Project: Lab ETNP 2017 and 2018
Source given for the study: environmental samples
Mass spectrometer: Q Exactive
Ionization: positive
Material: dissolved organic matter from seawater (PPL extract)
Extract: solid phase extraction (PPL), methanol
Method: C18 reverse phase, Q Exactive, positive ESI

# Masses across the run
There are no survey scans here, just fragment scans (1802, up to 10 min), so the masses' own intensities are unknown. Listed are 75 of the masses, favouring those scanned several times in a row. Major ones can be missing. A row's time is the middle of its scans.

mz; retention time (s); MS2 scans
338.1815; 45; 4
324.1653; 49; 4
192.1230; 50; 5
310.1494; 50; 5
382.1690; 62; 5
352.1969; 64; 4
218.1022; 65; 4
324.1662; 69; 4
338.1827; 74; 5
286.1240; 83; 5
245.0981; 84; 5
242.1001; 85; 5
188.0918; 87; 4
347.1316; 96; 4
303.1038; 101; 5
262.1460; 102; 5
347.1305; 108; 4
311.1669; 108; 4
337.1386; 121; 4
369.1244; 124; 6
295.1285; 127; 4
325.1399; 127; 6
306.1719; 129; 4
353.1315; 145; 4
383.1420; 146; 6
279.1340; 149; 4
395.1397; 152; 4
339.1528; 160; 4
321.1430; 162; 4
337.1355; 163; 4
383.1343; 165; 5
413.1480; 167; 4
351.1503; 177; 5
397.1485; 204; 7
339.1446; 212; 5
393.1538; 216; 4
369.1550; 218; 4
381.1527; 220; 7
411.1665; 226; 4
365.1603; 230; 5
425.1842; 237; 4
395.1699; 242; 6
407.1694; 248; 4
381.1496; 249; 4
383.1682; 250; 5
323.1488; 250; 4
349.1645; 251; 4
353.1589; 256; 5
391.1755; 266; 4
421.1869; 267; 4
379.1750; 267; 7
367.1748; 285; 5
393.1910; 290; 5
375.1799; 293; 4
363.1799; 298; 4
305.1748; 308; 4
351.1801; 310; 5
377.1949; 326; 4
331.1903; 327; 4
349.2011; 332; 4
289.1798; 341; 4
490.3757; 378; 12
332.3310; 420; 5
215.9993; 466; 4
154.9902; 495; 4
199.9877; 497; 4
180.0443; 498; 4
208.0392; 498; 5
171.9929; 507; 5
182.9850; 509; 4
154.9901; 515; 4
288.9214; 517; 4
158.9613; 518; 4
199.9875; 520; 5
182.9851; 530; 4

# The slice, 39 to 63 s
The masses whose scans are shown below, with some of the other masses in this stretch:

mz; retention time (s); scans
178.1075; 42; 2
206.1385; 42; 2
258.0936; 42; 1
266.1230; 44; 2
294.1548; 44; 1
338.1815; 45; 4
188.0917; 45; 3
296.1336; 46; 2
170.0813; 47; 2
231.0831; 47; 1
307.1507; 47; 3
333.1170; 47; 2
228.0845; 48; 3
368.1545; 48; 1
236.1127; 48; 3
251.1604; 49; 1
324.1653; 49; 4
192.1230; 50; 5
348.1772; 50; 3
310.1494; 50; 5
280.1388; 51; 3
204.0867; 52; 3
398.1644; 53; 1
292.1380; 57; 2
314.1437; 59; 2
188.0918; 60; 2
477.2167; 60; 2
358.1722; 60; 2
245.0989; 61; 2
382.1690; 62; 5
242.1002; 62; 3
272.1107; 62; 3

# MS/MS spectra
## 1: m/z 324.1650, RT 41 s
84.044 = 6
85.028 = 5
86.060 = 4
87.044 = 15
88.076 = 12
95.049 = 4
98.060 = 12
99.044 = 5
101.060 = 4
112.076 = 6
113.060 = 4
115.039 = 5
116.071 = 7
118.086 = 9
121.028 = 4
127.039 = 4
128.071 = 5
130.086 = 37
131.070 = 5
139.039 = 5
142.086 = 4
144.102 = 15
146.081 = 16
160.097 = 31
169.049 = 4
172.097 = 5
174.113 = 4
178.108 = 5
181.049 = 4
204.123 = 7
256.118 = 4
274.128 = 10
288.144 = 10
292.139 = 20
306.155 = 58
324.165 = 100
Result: Likely formula C13H25NO8 ([M+H]+, ion C13H26NO8+). This scan alone may not settle the call. Estimated probability 0.87.
Peak assignments:
84.044 C4H6NO+
85.028 C4H5O2+
86.060 C4H8NO+
87.044 C4H7O2+
88.076 C4H10NO+
95.049 C6H7O+
98.060 C5H8NO+
99.044 C5H7O2+
101.060 C5H9O2+
112.076 C6H10NO+
113.060 C6H9O2+
115.039 C5H7O3+
116.071 C5H10NO2+
118.086 C5H12NO2+
121.028 C7H5O2+
127.039 C6H7O3+
128.071 C6H10NO2+
130.086 C6H12NO2+
131.070 C6H11O3+
139.039 C7H7O3+
142.086 C7H12NO2+
144.102 C7H14NO2+
146.081 C6H12NO3+
160.097 C7H14NO3+
169.049 C8H9O4+
172.097 C8H14NO3+
174.113 C8H16NO3+
178.108 C7H16NO4+
204.123 C9H18NO4+
256.118 C12H18NO5+
274.128 C12H20NO6+
288.144 C13H22NO6+ (2 H2O lost)
292.139 C12H22NO7+ (CH4O lost)
306.155 C13H24NO7+ (H2O lost)
324.165 C13H26NO8+ (precursor)

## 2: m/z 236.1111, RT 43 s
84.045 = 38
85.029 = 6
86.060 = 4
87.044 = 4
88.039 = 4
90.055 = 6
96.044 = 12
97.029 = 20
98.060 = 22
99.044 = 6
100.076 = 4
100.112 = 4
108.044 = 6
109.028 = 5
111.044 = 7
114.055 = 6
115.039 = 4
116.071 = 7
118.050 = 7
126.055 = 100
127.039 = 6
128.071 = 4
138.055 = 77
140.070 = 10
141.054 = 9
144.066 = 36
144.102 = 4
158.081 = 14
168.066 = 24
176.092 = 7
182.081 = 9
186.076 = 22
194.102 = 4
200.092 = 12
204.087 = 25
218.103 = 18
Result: [M+H]+ of C9H17NO6; probably Methyl 2-acetamido-2-deoxy-glucopyranoside, COC1OC(CO)C(O)C(O)C1NC(C)=O or a near isomer. Estimated probability 0.77. Class: Organooxygen compounds.
Peak assignments:
84.045 C4H6NO+
85.029 C4H5O2+
87.044 C4H7O2+
90.055 C3H8NO2+
96.044 C5H6NO+
97.029 C5H5O2+
98.060 C5H8NO+
99.044 C5H7O2+
100.112 C6H14N+
108.044 C6H6NO+
109.028 C6H5O2+
111.044 C6H7O2+
114.055 C5H8NO2+
115.039 C5H7O3+
116.071 C5H10NO2+
118.050 C4H8NO3+
126.055 C6H8NO2+
127.039 C6H7O3+
138.055 C7H8NO2+
140.070 C7H10NO2+
141.054 C7H9O3+
144.066 C6H10NO3+ (C3H8O3 lost)
158.081 C7H12NO3+ (C2H6O3 lost)
168.066 C8H10NO3+
176.092 C7H14NO4+ (C2H4O2 lost)
182.081 C9H12NO3+ (3 H2O lost)
186.076 C8H12NO4+
194.102 C7H16NO5+ (C2H2O lost)
200.092 C9H14NO4+ (2 H2O lost)
204.087 C8H14NO5+ (CH4O lost)
218.103 C9H16NO5+ (H2O lost)

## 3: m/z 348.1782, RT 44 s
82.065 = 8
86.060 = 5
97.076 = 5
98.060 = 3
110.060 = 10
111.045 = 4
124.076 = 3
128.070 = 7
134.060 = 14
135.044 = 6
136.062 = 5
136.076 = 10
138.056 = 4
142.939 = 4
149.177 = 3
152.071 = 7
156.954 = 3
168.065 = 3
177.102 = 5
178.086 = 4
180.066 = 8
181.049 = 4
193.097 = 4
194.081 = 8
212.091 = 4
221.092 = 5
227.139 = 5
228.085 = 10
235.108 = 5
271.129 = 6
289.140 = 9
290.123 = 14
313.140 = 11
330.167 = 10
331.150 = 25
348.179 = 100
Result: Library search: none. Tentative formulas, best first: C15H30N3O2S2+, score 0.11. Mass differences fit H2O to 330.167. Small ions: 152.071 C8H10NO2+, 138.056 C7H8NO2+, 136.076 C8H10NO+, 124.076 C7H10NO+, 111.045 C6H7O2+, 110.060 C6H8NO+, 98.060 C5H8NO+, 97.076 C5H9N2+, 86.060 C4H8NO+, 82.065 C5H8N+.

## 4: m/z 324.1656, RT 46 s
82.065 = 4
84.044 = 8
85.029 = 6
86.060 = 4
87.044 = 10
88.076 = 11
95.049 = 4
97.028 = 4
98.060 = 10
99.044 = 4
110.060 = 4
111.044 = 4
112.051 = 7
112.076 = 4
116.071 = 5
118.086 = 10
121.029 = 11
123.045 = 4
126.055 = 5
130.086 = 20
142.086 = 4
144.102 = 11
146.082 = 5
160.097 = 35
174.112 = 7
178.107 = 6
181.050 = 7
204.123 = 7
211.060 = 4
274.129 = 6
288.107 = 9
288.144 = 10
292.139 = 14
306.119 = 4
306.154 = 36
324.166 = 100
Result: Likely formula C13H25NO8 ([M+H]+, ion C13H26NO8+). Estimated probability 0.87.
Peak assignments:
82.065 C5H8N+
84.044 C4H6NO+
85.029 C4H5O2+
86.060 C4H8NO+
87.044 C4H7O2+
88.076 C4H10NO+
95.049 C6H7O+
97.028 C5H5O2+
98.060 C5H8NO+
99.044 C5H7O2+
110.060 C6H8NO+
111.044 C6H7O2+
112.076 C6H10NO+
116.071 C5H10NO2+
118.086 C5H12NO2+
121.029 C7H5O2+
123.045 C7H7O2+
126.055 C6H8NO2+
130.086 C6H12NO2+
142.086 C7H12NO2+
144.102 C7H14NO2+
146.082 C6H12NO3+
160.097 C7H14NO3+
174.112 C8H16NO3+
178.107 C7H16NO4+
204.123 C9H18NO4+
211.060 C10H11O5+
274.129 C12H20NO6+
288.144 C13H22NO6+ (2 H2O lost)
292.139 C12H22NO7+ (CH4O lost)
306.154 C13H24NO7+ (H2O lost)
324.166 C13H26NO8+ (precursor)

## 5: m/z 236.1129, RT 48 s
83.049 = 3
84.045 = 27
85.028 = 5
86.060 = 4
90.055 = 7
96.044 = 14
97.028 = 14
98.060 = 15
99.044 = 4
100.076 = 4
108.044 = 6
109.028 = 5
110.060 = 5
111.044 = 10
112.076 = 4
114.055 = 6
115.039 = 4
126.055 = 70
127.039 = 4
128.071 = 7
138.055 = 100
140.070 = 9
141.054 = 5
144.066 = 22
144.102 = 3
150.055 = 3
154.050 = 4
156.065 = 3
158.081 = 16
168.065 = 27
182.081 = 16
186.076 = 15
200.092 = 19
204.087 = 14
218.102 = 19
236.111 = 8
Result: [M+H]+ of C9H17NO6; probably Methyl 2-acetamido-2-deoxy-glucopyranoside, COC1OC(CO)C(O)C(O)C1NC(C)=O or a near isomer. Estimated probability 0.77. Class: Organooxygen compounds.
Peak assignments:
84.045 C4H6NO+
85.028 C4H5O2+
90.055 C3H8NO2+
96.044 C5H6NO+
97.028 C5H5O2+
98.060 C5H8NO+
99.044 C5H7O2+
108.044 C6H6NO+
109.028 C6H5O2+
110.060 C6H8NO+
111.044 C6H7O2+
114.055 C5H8NO2+
126.055 C6H8NO2+
127.039 C6H7O3+
128.071 C6H10NO2+
138.055 C7H8NO2+
140.070 C7H10NO2+
141.054 C7H9O3+
144.066 C6H10NO3+ (C3H8O3 lost)
158.081 C7H12NO3+ (C2H6O3 lost)
168.065 C8H10NO3+
182.081 C9H12NO3+ (3 H2O lost)
186.076 C8H12NO4+
200.092 C9H14NO4+ (2 H2O lost)
204.087 C8H14NO5+ (CH4O lost)
218.102 C9H16NO5+ (H2O lost)
236.111 C9H18NO6+ (precursor)

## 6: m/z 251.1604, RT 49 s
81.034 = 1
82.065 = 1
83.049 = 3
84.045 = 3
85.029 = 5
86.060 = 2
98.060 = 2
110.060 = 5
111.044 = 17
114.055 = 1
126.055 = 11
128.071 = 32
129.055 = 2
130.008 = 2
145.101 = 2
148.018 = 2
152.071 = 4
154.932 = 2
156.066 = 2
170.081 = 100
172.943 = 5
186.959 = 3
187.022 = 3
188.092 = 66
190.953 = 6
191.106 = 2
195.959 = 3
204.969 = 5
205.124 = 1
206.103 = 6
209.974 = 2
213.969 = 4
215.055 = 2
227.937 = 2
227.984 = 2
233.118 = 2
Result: Likely formula C10H19NO5 ([M+NH4]+, ion C10H23N2O5+). Estimated probability 0.79.
Peak assignments:
85.029 C4H5O2+
110.060 C6H8NO+
111.044 C6H7O2+
126.055 C6H8NO2+
128.071 C6H10NO2+
152.071 C8H10NO2+
170.081 C8H12NO3+
188.092 C8H14NO4+
206.103 C8H16NO5+ (C2H7N lost)

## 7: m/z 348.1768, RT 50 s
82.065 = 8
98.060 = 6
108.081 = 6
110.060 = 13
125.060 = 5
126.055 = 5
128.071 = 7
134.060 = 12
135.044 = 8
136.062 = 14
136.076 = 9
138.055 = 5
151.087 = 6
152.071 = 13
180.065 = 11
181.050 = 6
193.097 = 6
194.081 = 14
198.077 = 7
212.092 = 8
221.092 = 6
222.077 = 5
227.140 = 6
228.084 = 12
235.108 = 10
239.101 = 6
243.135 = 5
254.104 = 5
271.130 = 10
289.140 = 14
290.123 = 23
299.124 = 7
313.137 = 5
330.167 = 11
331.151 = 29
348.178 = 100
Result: Tentative composition C14H26N3O7+. Estimated probability 0.64.
Peak assignments:
82.065 C5H8N+
98.060 C5H8NO+
108.081 C7H10N+
110.060 C6H8NO+
125.060 C7H9O2+
126.055 C6H8NO2+
128.071 C6H10NO2+
134.060 C8H8NO+
135.044 C8H7O2+
136.076 C8H10NO+
138.055 C7H8NO2+
151.087 C8H11N2O+
152.071 C8H10NO2+
180.065 C9H10NO3+
181.050 C9H9O4+
198.077 C9H12NO4+
212.092 C10H14NO4+
221.092 C11H13N2O3+
235.108 C12H15N2O3+
243.135 C11H19N2O4+
271.130 C12H19N2O5+ (C2H7NO2 lost)
289.140 C12H21N2O6+ (C2H5NO lost)
290.123 C12H20NO7+ (C2H6N2 lost)
299.124 C13H19N2O6+
330.167 C14H24N3O6+ (H2O lost)
331.151 C14H23N2O7+ (NH3 lost)
348.178 C14H26N3O7+ (precursor)

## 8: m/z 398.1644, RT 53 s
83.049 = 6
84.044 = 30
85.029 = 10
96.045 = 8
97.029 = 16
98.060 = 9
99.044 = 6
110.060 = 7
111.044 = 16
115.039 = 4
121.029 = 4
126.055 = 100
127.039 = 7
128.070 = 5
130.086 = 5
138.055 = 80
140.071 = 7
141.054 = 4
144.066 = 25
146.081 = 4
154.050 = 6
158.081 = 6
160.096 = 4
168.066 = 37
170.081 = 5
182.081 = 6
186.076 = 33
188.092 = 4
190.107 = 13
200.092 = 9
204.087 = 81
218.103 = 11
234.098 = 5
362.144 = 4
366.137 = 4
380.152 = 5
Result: Tentatively COC1C(O)C(CO)OC(OC2C(O)C(CO)OC(O)C2NC(C)=O)C1O or a related isomer (C15H27NO11, [M+H]+). Estimated probability 0.52.
Peak assignments:
83.049 C5H7O+
84.044 C4H6NO+
85.029 C4H5O2+
96.045 C5H6NO+
97.029 C5H5O2+
98.060 C5H8NO+
99.044 C5H7O2+
110.060 C6H8NO+
111.044 C6H7O2+
126.055 C6H8NO2+
127.039 C6H7O3+
128.070 C6H10NO2+
130.086 C6H12NO2+
138.055 C7H8NO2+
140.071 C7H10NO2+
144.066 C6H10NO3+
146.081 C6H12NO3+
154.050 C7H8NO3+
158.081 C7H12NO3+
160.096 C7H14NO3+
168.066 C8H10NO3+
170.081 C8H12NO3+
182.081 C9H12NO3+
186.076 C8H12NO4+
188.092 C8H14NO4+
190.107 C8H16NO4+
200.092 C9H14NO4+
204.087 C8H14NO5+
218.103 C9H16NO5+
234.098 C9H16NO6+
362.144 C15H24NO9+ (2 H2O lost)

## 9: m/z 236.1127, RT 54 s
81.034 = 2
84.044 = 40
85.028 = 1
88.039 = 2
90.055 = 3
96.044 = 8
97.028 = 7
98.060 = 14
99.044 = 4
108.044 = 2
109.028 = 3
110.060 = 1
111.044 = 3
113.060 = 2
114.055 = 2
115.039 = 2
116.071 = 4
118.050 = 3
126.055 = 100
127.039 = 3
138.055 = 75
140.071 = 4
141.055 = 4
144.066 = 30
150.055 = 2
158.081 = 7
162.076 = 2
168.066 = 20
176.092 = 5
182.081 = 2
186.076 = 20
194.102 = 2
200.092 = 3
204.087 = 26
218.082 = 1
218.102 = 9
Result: [M+H]+ of C9H17NO6; probably Methyl 2-acetamido-2-deoxy-glucopyranoside, COC1OC(CO)C(O)C(O)C1NC(C)=O or a near isomer. Estimated probability 0.78. Class: Organooxygen compounds.
Peak assignments:
84.044 C4H6NO+
96.044 C5H6NO+
97.028 C5H5O2+
98.060 C5H8NO+
99.044 C5H7O2+
116.071 C5H10NO2+
126.055 C6H8NO2+
138.055 C7H8NO2+
141.055 C7H9O3+
144.066 C6H10NO3+ (C3H8O3 lost)
158.081 C7H12NO3+ (C2H6O3 lost)
168.066 C8H10NO3+
176.092 C7H14NO4+ (C2H4O2 lost)
186.076 C8H12NO4+
204.087 C8H14NO5+ (CH4O lost)
218.102 C9H16NO5+ (H2O lost)

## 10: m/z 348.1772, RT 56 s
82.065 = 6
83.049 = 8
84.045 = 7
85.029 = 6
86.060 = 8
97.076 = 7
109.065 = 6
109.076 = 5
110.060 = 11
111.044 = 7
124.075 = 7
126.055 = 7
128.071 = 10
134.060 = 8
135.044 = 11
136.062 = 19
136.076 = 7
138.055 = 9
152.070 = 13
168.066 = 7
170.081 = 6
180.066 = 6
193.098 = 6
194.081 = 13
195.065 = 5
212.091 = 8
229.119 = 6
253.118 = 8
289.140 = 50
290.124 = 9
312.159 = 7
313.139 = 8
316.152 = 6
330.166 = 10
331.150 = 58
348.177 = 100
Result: Tentative composition C14H26N3O7+. Estimated probability 0.52.
Peak assignments:
82.065 C5H8N+
83.049 C5H7O+
84.045 C4H6NO+
85.029 C4H5O2+
86.060 C4H8NO+
97.076 C5H9N2+
109.065 C7H9O+
109.076 C6H9N2+
110.060 C6H8NO+
111.044 C6H7O2+
124.075 C7H10NO+
126.055 C6H8NO2+
128.071 C6H10NO2+
134.060 C8H8NO+
135.044 C8H7O2+
136.076 C8H10NO+
138.055 C7H8NO2+
152.070 C8H10NO2+
168.066 C8H10NO3+
170.081 C8H12NO3+
180.066 C9H10NO3+
212.091 C10H14NO4+
229.119 C10H17N2O4+
253.118 C12H17N2O4+
289.140 C12H21N2O6+ (C2H5NO lost)
290.124 C12H20NO7+ (C2H6N2 lost)
313.139 C14H21N2O6+ (H2O + NH3 lost)
316.152 C13H22N3O6+ (CH4O lost)
330.166 C14H24N3O6+ (H2O lost)
331.150 C14H23N2O7+ (NH3 lost)
348.177 C14H26N3O7+ (precursor)

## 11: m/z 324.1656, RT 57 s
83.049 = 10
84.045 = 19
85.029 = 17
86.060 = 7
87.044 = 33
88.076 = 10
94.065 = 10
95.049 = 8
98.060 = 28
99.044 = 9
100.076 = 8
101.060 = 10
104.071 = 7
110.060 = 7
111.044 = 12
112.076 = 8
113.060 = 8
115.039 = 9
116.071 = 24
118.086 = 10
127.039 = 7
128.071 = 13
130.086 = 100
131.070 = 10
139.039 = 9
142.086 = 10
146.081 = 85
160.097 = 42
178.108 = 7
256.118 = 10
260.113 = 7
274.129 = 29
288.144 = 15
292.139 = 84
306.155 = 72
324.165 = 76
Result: The ion is C13H26NO8+. Estimated probability 1.00.
Peak assignments:
83.049 C5H7O+
84.045 C4H6NO+
85.029 C4H5O2+
86.060 C4H8NO+
87.044 C4H7O2+
88.076 C4H10NO+
94.065 C6H8N+
95.049 C6H7O+
98.060 C5H8NO+
99.044 C5H7O2+
100.076 C5H10NO+
101.060 C5H9O2+
104.071 C4H10NO2+
110.060 C6H8NO+
111.044 C6H7O2+
112.076 C6H10NO+
113.060 C6H9O2+
115.039 C5H7O3+
116.071 C5H10NO2+
118.086 C5H12NO2+
127.039 C6H7O3+
128.071 C6H10NO2+
130.086 C6H12NO2+
131.070 C6H11O3+
139.039 C7H7O3+
142.086 C7H12NO2+
146.081 C6H12NO3+
160.097 C7H14NO3+
178.108 C7H16NO4+
256.118 C12H18NO5+
260.113 C11H18NO6+
274.129 C12H20NO6+
288.144 C13H22NO6+ (2 H2O lost)
292.139 C12H22NO7+ (CH4O lost)
306.155 C13H24NO7+ (H2O lost)
324.165 C13H26NO8+ (precursor)

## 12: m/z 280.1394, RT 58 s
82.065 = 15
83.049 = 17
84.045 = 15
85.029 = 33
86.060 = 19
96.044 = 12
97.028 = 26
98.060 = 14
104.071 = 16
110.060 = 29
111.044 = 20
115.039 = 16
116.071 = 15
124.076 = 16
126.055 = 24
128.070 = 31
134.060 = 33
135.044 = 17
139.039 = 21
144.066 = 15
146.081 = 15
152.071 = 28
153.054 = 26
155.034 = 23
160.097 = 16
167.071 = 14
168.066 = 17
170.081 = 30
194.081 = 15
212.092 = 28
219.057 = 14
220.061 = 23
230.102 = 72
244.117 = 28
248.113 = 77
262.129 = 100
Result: Likely formula C11H21NO7 ([M+H]+, ion C11H22NO7+). Estimated probability 0.94.
Peak assignments:
82.065 C5H8N+
83.049 C5H7O+
84.045 C4H6NO+
85.029 C4H5O2+
86.060 C4H8NO+
96.044 C5H6NO+
97.028 C5H5O2+
98.060 C5H8NO+
104.071 C4H10NO2+
110.060 C6H8NO+
111.044 C6H7O2+
115.039 C5H7O3+
116.071 C5H10NO2+
124.076 C7H10NO+
126.055 C6H8NO2+
128.070 C6H10NO2+
134.060 C8H8NO+
135.044 C8H7O2+
139.039 C7H7O3+
144.066 C6H10NO3+
146.081 C6H12NO3+
152.071 C8H10NO2+
153.054 C8H9O3+
160.097 C7H14NO3+
167.071 C9H11O3+
168.066 C8H10NO3+
170.081 C8H12NO3+
194.081 C10H12NO3+
212.092 C10H14NO4+
230.102 C10H16NO5+
244.117 C11H18NO5+ (2 H2O lost)
248.113 C10H18NO6+ (CH4O lost)
262.129 C11H20NO6+ (H2O lost)

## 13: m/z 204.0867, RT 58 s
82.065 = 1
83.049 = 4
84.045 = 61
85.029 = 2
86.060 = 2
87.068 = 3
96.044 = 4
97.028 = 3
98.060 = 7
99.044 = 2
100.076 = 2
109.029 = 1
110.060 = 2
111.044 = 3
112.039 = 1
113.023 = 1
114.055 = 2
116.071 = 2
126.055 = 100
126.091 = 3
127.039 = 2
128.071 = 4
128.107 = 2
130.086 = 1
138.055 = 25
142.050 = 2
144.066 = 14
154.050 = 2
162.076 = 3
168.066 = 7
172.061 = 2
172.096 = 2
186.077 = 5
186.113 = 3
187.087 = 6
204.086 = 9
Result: The ion is C8H14NO5+. Estimated probability 1.00.
Peak assignments:
84.045 C4H6NO+
98.060 C5H8NO+
126.055 C6H8NO2+ (C2H6O3 lost)
128.071 C6H10NO2+ (C2H4O3 lost)
138.055 C7H8NO2+
144.066 C6H10NO3+ (C2H4O2 lost)
168.066 C8H10NO3+ (2 H2O lost)
186.077 C8H12NO4+ (H2O lost)
204.086 C8H14NO5+ (precursor)

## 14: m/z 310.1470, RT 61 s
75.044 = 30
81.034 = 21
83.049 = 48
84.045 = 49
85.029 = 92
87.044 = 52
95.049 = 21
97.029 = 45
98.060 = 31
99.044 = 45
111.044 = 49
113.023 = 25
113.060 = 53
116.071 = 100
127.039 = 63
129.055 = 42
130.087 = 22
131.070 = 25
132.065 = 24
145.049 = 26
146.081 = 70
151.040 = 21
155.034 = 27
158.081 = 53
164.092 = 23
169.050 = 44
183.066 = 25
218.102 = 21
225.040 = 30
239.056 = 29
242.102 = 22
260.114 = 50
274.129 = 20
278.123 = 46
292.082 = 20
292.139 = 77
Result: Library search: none. Formula: undetermined. Small ions: 158.081 C7H12NO3+, 146.081 C6H12NO3+, 132.065 C5H10NO3+, 131.070 C6H11O3+, 130.087 C6H12NO2+, 127.039 C6H7O3+, 116.071 C5H10NO2+, 113.060 C6H9O2+, 113.023 C5H5O3+, 111.044 C6H7O2+, 99.044 C5H7O2+, 98.060 C5H8NO+, 97.029 C5H5O2+, 95.049 C6H7O+, 87.044 C4H7O2+, 85.029 C4H5O2+, 84.045 C4H6NO+, 83.049 C5H7O+, 81.034 C5H5O+, 75.044 C3H7O2+.

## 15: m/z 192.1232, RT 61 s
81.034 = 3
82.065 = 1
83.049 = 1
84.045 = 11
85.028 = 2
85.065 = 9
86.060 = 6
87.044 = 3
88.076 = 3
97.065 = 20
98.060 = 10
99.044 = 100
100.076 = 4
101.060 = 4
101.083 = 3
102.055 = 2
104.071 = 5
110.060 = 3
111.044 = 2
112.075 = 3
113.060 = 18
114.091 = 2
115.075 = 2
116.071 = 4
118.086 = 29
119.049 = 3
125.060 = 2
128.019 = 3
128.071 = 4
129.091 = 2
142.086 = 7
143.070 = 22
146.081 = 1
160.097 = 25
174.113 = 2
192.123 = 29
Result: The ion is C8H18NO4+. Estimated probability 1.00.
Peak assignments:
84.045 C4H6NO+
85.065 C5H9O+
86.060 C4H8NO+
97.065 C6H9O+
98.060 C5H8NO+
99.044 C5H7O2+
101.060 C5H9O2+ (C3H9NO2 lost)
104.071 C4H10NO2+ (C4H8O2 lost)
113.060 C6H9O2+
118.086 C5H12NO2+ (C3H6O2 lost)
142.086 C7H12NO2+
143.070 C7H11O3+
160.097 C7H14NO3+ (CH4O lost)
192.123 C8H18NO4+ (precursor)

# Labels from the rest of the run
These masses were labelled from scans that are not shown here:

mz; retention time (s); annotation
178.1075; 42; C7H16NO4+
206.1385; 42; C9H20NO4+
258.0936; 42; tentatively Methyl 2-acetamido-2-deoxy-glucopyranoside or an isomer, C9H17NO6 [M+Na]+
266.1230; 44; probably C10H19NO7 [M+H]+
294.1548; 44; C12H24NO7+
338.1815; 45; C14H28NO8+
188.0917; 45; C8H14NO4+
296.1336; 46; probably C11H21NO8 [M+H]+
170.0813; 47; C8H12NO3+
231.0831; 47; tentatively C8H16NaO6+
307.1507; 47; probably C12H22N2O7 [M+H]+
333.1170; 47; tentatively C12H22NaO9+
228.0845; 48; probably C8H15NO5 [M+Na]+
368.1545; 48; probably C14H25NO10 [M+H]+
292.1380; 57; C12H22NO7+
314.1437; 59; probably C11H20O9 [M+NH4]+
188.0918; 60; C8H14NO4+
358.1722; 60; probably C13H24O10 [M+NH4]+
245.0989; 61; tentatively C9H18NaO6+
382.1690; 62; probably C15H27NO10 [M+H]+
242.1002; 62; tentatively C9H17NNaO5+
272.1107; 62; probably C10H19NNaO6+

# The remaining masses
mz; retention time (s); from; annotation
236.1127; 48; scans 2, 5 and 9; likely Methyl 2-acetamido-2-deoxy-glucopyranoside or an isomer, C9H17NO6 [M+H]+
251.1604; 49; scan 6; probably C10H19NO5 [M+NH4]+
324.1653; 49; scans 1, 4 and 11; probably C13H25NO8 [M+H]+
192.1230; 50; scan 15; C8H18NO4+
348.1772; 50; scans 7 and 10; tentatively C14H26N3O7+
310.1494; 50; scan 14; no label
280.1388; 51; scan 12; probably C11H21NO7 [M+H]+
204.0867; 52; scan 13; C8H14NO5+
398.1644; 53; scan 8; tentatively COC1C(O)C(CO)OC(OC2C(O)C(CO)OC(O)C2NC(C)=O)C1O or an isomer, C15H27NO11 [M+H]+
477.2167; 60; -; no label